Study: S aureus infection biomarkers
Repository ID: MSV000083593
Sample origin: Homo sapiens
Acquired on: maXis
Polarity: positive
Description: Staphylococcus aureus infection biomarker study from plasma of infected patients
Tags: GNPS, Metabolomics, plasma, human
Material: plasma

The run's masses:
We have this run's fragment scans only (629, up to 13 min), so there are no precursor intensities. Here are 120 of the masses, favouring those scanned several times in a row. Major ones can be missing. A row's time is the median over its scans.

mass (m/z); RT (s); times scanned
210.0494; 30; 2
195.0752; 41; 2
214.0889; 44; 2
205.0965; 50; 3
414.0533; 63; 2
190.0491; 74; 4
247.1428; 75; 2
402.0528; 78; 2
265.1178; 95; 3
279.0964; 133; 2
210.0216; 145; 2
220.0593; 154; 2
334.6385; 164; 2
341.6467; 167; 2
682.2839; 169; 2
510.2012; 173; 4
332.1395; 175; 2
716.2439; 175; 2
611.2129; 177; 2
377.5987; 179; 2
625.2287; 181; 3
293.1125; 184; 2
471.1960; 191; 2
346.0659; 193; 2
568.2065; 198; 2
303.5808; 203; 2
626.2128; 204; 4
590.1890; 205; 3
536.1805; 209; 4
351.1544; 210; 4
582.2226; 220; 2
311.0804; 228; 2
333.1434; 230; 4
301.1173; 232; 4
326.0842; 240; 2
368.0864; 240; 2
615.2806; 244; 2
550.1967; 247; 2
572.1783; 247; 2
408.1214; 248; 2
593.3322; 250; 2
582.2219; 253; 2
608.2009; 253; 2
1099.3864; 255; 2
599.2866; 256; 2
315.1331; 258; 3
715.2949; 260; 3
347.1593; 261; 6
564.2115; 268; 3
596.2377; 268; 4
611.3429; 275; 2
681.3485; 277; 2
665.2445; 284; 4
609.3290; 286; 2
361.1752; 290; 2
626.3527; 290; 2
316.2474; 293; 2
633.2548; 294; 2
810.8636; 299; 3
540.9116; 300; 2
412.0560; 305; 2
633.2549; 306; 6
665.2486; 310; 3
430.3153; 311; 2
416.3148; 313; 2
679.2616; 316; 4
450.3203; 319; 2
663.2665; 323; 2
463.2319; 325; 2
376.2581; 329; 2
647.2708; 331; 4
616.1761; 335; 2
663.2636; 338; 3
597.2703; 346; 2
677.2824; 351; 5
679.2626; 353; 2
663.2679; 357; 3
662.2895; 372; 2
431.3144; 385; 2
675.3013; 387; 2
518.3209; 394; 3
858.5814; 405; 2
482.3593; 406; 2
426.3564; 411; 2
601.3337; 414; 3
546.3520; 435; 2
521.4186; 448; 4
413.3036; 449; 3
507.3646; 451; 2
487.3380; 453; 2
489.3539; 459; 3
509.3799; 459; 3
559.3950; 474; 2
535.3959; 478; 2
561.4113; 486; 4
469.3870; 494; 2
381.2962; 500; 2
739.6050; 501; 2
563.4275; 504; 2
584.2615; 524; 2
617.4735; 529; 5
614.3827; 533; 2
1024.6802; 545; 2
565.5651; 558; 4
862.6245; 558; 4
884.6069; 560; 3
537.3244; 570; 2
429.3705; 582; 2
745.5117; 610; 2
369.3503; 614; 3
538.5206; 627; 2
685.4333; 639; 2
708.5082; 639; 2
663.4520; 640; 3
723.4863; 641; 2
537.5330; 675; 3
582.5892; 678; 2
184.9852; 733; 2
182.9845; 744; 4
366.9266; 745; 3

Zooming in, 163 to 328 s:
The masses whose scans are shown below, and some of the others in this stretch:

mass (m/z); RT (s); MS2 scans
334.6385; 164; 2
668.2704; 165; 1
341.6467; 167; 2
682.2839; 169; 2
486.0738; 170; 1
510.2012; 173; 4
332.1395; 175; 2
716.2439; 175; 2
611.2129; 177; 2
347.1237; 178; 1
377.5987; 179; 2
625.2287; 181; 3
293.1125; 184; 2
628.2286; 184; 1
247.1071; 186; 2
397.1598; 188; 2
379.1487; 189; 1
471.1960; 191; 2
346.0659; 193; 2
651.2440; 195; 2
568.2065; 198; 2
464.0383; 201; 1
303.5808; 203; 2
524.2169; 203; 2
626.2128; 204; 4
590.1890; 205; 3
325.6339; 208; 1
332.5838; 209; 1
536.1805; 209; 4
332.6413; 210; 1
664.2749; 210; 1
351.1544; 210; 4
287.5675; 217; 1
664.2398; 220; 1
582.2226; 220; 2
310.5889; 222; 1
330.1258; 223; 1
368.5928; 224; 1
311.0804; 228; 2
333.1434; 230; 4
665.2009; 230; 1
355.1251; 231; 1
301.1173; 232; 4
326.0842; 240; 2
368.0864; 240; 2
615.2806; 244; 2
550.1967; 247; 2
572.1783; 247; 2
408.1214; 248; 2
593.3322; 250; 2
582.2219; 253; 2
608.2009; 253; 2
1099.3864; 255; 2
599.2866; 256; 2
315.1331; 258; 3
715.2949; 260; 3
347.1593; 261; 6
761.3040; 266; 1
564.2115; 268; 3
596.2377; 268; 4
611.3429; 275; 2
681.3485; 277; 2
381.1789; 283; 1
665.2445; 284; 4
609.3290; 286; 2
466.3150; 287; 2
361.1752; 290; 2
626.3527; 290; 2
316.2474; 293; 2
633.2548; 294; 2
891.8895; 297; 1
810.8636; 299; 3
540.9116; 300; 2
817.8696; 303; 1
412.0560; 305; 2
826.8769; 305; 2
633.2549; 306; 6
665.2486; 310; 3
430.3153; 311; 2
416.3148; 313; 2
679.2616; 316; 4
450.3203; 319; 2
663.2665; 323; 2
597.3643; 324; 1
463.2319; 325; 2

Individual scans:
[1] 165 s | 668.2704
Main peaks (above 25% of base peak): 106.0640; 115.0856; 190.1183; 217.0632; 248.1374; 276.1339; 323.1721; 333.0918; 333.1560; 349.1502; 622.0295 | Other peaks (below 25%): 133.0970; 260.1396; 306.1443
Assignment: Small ions: 115.0856 C5H11N2O+, 106.0640 C7H8N+.

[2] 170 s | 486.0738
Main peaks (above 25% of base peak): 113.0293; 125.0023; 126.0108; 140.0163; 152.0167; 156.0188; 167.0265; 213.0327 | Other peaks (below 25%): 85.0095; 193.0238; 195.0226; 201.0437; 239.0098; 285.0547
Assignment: Tentative composition C17H20N5O8S2+.
Chance of each structure for C17H19N5O8S2 [M+H]+:
COCC1=C(C(=O)O)N2C(=O)C(NC(=O)C(=NOC)c3csc(NC(=O)OC)n3)C2SC1 (in silico), p=0.04
C=C1CSC(C(NC(=O)C(=NOC(C)(C)C(=O)O)c2csc(N)n2)C(=O)O)N=C1C(=O)O, p=0.04
CON=C(C(=O)NC1C(=O)N2C(C(=O)OC)=C(COC(C)=O)C[S+]([O-])C12)c1csc(N)n1 (in silico), p=0.03
none of these, p=0.89
Fragment ions:
85.0095 C4H5S+
126.0108 C4H4N3S+
140.0163 C6H6NOS+
167.0265 C7H7N2OS+
193.0238 C8H5N2O4+

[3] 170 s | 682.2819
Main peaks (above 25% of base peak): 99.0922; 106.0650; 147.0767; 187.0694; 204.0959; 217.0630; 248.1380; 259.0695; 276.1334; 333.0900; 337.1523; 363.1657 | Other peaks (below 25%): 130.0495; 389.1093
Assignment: Small ions: 130.0495 C5H8NO3+, 106.0650 C7H8N+.

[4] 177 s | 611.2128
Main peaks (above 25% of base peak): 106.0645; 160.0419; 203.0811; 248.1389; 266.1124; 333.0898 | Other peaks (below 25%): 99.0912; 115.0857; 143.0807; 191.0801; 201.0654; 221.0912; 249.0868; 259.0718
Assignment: Small ions: 143.0807 C6H11N2O2+, 115.0857 C5H11N2O+, 106.0645 C7H8N+, 99.0912 C5H11N2+.

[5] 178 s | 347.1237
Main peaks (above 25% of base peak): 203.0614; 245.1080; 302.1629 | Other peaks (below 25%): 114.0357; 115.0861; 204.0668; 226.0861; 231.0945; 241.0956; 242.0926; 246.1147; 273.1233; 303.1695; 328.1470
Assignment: Tentative composition C17H19N2O6+. This scan alone may not settle the call. Much of the strong signal is not assigned to this ion.

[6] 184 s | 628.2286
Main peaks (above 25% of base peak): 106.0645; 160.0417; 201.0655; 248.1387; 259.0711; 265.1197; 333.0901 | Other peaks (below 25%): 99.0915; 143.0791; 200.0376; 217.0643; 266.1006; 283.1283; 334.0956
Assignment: Small ions: 106.0645 C7H8N+, 99.0915 C5H11N2+.

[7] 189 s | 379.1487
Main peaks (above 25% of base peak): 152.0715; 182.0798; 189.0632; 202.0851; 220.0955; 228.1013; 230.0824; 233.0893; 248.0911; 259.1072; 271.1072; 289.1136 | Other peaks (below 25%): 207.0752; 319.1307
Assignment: Tentative composition C18H23N2O7+.
Fragment ions:
182.0798 C9H12NO3+
202.0851 C12H12NO2+
207.0752 C10H11N2O3+
220.0955 C12H14NO3+
228.1013 C14H14NO2+
230.0824 C16H10N2+•
248.0911 C13H14NO4+
259.1072 C14H15N2O3+
271.1072 C15H15N2O3+
289.1136 C12H19NO7+•

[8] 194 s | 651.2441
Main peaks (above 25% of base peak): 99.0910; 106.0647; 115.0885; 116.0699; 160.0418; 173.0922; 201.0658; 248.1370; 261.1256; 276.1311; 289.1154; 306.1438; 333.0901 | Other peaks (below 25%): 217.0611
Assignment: Small ions: 116.0699 C5H10NO2+, 106.0647 C7H8N+, 99.0910 C5H11N2+.

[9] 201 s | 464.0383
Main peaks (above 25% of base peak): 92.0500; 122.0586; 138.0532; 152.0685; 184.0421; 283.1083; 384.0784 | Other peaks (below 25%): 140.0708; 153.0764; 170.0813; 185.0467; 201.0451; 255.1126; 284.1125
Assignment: Small ions: 170.0813 C8H12NO3+, 140.0708 C7H10NO2+, 92.0500 C6H6N+.

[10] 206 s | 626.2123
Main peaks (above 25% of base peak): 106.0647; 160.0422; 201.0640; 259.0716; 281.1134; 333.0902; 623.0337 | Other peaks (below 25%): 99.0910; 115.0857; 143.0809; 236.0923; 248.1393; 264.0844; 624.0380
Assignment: Small ions: 143.0809 C6H11N2O2+, 115.0857 C5H11N2O+, 106.0647 C7H8N+, 99.0910 C5H11N2+.

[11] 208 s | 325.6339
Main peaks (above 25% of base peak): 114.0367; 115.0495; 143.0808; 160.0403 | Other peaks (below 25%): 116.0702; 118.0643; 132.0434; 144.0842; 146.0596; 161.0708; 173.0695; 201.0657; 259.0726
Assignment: Small ions: 118.0643 C8H8N+, 116.0702 C5H10NO2+, 115.0495 C4H7N2O2+.

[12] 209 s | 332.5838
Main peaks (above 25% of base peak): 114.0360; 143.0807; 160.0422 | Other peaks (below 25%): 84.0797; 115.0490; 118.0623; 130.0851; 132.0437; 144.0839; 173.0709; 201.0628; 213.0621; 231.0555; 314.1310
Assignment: Small ions: 115.0490 C4H7N2O2+, 84.0797 C5H10N+.

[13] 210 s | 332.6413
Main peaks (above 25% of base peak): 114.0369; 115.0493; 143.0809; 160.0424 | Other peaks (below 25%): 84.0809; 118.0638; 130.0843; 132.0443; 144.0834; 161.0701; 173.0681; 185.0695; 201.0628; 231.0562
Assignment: Small ions: 118.0638 C8H8N+, 115.0493 C4H7N2O2+, 84.0809 C5H10N+. Often a marker: 84.0809 (lysine or pipecolate immonium); isomers are possible.

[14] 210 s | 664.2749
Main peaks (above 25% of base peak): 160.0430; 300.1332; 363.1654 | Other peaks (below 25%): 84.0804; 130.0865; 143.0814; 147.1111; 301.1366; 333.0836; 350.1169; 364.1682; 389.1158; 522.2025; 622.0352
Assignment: Small ions: 130.0865 C6H12NO2+, 84.0804 C5H10N+. Often a marker: 84.0804 (lysine or pipecolate immonium); isomers are possible.

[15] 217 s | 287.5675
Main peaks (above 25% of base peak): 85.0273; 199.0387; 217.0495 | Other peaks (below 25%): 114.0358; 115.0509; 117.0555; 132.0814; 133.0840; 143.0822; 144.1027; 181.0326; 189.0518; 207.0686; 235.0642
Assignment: Small ions: 85.0273 C4H5O2+.

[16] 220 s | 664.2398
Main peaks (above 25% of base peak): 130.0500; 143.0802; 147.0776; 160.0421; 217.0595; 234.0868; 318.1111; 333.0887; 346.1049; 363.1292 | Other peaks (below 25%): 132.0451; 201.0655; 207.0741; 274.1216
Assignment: Small ions: 143.0802 C6H11N2O2+, 130.0500 C5H8NO3+.

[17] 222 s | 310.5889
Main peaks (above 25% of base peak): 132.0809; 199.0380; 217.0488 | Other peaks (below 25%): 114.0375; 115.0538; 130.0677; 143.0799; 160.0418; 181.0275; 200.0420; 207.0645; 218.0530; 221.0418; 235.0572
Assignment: No annotation.

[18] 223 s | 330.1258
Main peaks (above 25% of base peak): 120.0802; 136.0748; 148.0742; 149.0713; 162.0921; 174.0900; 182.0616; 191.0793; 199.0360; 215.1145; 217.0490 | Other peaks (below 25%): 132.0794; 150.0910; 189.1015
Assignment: [M+H]+ of C17H19N3O2S; best candidate, uncertain: Ufiprazole, COc1ccc2nc(SCc3ncc(C)c(OC)c3C)[nH]c2c1.
Chance of each structure for C17H19N3O2S [M+H]+:
Ufiprazole, COc1ccc2nc(SCc3ncc(C)c(OC)c3C)[nH]c2c1, p=0.52
COc1c(C)cnc(CSC2=Nc3nc(CO)ccc3C2)c1C, p=0.03
none of these, p=0.45
Fragment ions:
120.0802 C8H10N+
132.0794 C9H10N+
136.0748 C8H10NO+
148.0742 C9H10NO+
150.0910 C9H12NO+
174.0900 C11H12NO+
182.0616 C9H12NOS+
189.1015 C11H13N2O+

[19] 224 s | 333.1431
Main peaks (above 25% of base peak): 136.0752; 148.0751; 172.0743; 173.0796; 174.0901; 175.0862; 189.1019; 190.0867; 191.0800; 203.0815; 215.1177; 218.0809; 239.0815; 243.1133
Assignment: Tentative composition C17H21N2O5+.
Fragment ions:
136.0752 C8H10NO+
148.0751 C9H10NO+
172.0743 C11H10NO+
173.0796 C8H13O4+
174.0901 C11H12NO+
175.0862 C10H11N2O+
189.1019 C11H13N2O+
191.0800 C10H11N2O2+
203.0815 C11H11N2O2+
215.1177 C13H15N2O+
218.0809 C12H12NO3+
239.0815 C14H11N2O2+

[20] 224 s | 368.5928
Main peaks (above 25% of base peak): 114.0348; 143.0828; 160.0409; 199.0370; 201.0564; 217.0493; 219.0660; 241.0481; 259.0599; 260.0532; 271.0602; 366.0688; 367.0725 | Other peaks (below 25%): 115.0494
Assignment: Small ions: 115.0494 C4H7N2O2+.

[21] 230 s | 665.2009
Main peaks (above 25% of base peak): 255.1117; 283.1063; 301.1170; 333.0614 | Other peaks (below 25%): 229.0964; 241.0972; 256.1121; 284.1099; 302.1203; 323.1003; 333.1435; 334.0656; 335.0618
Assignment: Formula candidates: C26H37N2O18+ 0.41.

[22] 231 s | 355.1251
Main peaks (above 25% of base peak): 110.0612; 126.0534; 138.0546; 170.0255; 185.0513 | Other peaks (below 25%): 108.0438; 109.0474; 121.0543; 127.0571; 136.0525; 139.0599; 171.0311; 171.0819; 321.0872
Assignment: Composition C17H20N2NaO5+; not identified further. This ion alone may not settle the call.

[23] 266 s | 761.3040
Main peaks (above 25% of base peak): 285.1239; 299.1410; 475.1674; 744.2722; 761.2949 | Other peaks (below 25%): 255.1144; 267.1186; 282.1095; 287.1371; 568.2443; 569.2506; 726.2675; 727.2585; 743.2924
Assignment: Losses from the precursor: H2O to 743.2924, H2O + NH3 to 726.2675.

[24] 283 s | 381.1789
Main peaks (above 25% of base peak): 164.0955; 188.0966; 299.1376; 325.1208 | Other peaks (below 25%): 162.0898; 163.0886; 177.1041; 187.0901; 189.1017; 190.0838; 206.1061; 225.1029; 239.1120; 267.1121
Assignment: Tentative composition C22H25N2O4+.

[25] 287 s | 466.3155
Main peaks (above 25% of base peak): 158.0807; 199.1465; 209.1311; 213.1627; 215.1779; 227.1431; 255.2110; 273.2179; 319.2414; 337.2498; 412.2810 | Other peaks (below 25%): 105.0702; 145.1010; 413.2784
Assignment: Composition C26H44NO6+; not identified further. Class: Steroids and steroid derivatives.
Fragment ions:
105.0702 C8H9+
145.1010 C11H13+
158.0807 C7H12NO3+
199.1465 C15H19+
209.1311 C16H17+
213.1627 C16H21+
215.1779 C16H23+
227.1431 C16H19O+
255.2110 C19H27+
319.2414 C24H31+
337.2498 C24H33O+
412.2810 C26H38NO3+ (loss of 3 H2O)

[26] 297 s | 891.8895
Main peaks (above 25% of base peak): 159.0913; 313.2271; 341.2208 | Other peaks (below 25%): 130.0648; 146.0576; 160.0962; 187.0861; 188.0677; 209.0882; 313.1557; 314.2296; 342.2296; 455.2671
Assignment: Small ions: 159.0913 C10H11N2+, 130.0648 C9H8N+. Often a marker: 159.0913 (tryptophan immonium); isomers are possible.

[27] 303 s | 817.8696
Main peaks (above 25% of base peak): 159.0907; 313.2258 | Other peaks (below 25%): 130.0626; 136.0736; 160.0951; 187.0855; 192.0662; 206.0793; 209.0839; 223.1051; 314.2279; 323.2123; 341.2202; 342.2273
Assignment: Small ions: 159.0907 C10H11N2+. Often a marker: 159.0907 (tryptophan immonium); isomers are possible.

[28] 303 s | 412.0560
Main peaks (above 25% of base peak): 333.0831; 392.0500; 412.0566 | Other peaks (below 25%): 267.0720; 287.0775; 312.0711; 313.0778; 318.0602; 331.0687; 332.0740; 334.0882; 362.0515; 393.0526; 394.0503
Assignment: [M+H]+ of C17H12F3N3O4S, probably Carboxylic acid celecoxib, NS(=O)(=O)c1ccc(-n2nc(C(F)(F)F)cc2-c2ccc(C(=O)O)cc2)cc1.
Chance of each structure for C17H12F3N3O4S [M+H]+:
Carboxylic acid celecoxib, NS(=O)(=O)c1ccc(-n2nc(C(F)(F)F)cc2-c2ccc(C(=O)O)cc2)cc1, p=0.82
none of these, p=0.18
Fragment ions:
287.0775 C16H10F3N2+
312.0711 C17H9F3N3+
332.0740 C17H11F3N2O2+•
333.0831 C17H12F3N2O2+ (loss of HNO2S)
392.0500 C17H12F2N3O4S+ (loss of HF)
412.0566 C17H13F3N3O4S+ (precursor)

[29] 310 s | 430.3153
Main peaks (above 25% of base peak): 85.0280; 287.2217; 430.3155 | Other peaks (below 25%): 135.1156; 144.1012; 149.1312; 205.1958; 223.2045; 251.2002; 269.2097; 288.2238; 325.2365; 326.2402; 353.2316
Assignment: Level 3: CAR 16:1;O2 | C23H43NO6 | [M+H]+. Only the carbons, unsaturation and extra oxygens of the chain are known.
Fragment ions:
85.0280 C4H5O2+
135.1156 C10H15+
144.1012 C7H14NO2+
149.1312 C11H17+
223.2045 C15H27O+
251.2002 C16H27O2+
269.2097 C16H29O3+
287.2217 C16H31O4+
325.2365 C19H33O4+
353.2316 C20H33O5+
430.3155 C23H44NO6+ (precursor)

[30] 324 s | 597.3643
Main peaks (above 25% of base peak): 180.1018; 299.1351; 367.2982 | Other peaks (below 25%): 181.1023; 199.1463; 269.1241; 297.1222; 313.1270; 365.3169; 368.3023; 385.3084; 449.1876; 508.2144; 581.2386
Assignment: Tentative composition C32H53O10+. This scan alone may not settle the call. Much of the strong signal is not assigned to this ion.

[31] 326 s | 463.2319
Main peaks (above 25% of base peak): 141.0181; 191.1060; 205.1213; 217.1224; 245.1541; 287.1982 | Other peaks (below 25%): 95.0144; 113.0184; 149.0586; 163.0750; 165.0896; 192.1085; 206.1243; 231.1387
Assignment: Composition C25H35O8+; not identified further.
Fragment ions:
141.0181 C6H5O4+
149.0586 C9H9O2+
163.0750 C10H11O2+
165.0896 C10H13O2+
191.1060 C12H15O2+
205.1213 C13H17O2+
217.1224 C14H17O2+
287.1982 C19H27O2+

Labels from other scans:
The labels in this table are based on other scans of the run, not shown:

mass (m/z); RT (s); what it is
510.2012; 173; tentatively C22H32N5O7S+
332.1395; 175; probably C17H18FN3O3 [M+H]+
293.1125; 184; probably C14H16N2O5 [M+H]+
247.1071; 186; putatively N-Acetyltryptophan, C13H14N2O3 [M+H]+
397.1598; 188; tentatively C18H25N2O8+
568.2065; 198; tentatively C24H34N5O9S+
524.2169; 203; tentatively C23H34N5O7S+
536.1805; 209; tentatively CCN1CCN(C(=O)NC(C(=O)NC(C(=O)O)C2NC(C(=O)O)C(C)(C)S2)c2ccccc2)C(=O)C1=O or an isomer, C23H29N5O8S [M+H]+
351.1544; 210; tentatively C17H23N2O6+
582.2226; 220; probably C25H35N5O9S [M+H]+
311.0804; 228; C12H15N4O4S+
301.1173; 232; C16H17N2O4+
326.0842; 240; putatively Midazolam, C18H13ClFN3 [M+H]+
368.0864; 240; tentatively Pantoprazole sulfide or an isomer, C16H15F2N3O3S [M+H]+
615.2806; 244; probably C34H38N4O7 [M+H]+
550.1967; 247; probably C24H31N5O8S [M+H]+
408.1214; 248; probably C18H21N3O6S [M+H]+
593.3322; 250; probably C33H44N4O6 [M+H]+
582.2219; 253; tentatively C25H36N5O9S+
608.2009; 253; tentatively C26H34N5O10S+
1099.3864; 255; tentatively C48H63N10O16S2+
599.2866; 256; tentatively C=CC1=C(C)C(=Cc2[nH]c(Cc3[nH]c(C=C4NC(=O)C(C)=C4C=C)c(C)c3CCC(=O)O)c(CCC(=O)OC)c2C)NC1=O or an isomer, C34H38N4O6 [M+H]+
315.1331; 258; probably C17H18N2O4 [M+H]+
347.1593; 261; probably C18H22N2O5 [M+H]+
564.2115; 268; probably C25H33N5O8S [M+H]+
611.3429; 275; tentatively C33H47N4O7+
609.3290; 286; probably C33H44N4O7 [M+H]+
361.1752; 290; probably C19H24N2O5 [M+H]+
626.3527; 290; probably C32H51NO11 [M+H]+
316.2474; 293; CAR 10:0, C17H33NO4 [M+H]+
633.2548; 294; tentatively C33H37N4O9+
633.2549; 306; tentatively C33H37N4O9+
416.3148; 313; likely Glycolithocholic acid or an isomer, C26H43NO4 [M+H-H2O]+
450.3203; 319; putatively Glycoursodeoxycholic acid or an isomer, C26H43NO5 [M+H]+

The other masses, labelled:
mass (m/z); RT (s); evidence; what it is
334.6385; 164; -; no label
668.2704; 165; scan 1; no label
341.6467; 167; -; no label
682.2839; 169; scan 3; no label
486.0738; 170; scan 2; tentatively C17H20N5O8S2+
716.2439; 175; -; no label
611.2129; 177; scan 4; no label
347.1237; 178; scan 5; tentatively C17H19N2O6+ (the spectrum may be mixed)
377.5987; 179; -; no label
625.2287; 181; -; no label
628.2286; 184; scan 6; no label
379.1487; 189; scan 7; tentatively C18H23N2O7+
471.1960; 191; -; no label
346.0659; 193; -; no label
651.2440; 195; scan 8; no label
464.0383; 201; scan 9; no label
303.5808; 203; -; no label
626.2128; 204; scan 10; no label
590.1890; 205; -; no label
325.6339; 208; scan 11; no label
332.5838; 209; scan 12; no label
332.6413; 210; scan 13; no label
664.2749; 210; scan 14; no label
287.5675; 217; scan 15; no label
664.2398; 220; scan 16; no label
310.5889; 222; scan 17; no label
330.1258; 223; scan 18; tentatively Ufiprazole, C17H19N3O2S [M+H]+
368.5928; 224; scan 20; no label
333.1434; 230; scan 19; tentatively C17H21N2O5+
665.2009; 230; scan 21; no label
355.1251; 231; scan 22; probably C17H20N2NaO5+
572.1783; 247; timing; probably [M+Na]+ of the molecule that gives 550.1967 (C24H31N5O8S)
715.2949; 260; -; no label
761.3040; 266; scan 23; no label
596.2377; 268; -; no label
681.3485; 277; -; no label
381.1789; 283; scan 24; tentatively C22H25N2O4+
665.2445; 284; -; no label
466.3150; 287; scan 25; C26H44NO6+
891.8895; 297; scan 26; no label
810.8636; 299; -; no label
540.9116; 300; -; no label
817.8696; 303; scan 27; no label
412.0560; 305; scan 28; likely Carboxylic acid celecoxib, C17H12F3N3O4S [M+H]+
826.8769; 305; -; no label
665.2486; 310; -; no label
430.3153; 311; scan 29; CAR 16:1;O2, C23H43NO6 [M+H]+
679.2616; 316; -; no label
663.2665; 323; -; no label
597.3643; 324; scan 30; tentatively C32H53O10+ (the spectrum may be mixed)
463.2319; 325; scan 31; C25H35O8+

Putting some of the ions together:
- At 247 s, 2 masses probably come from one molecule, C24H31N5O8S: 550.1967 [M+H]+ and 572.1783 [M+Na]+.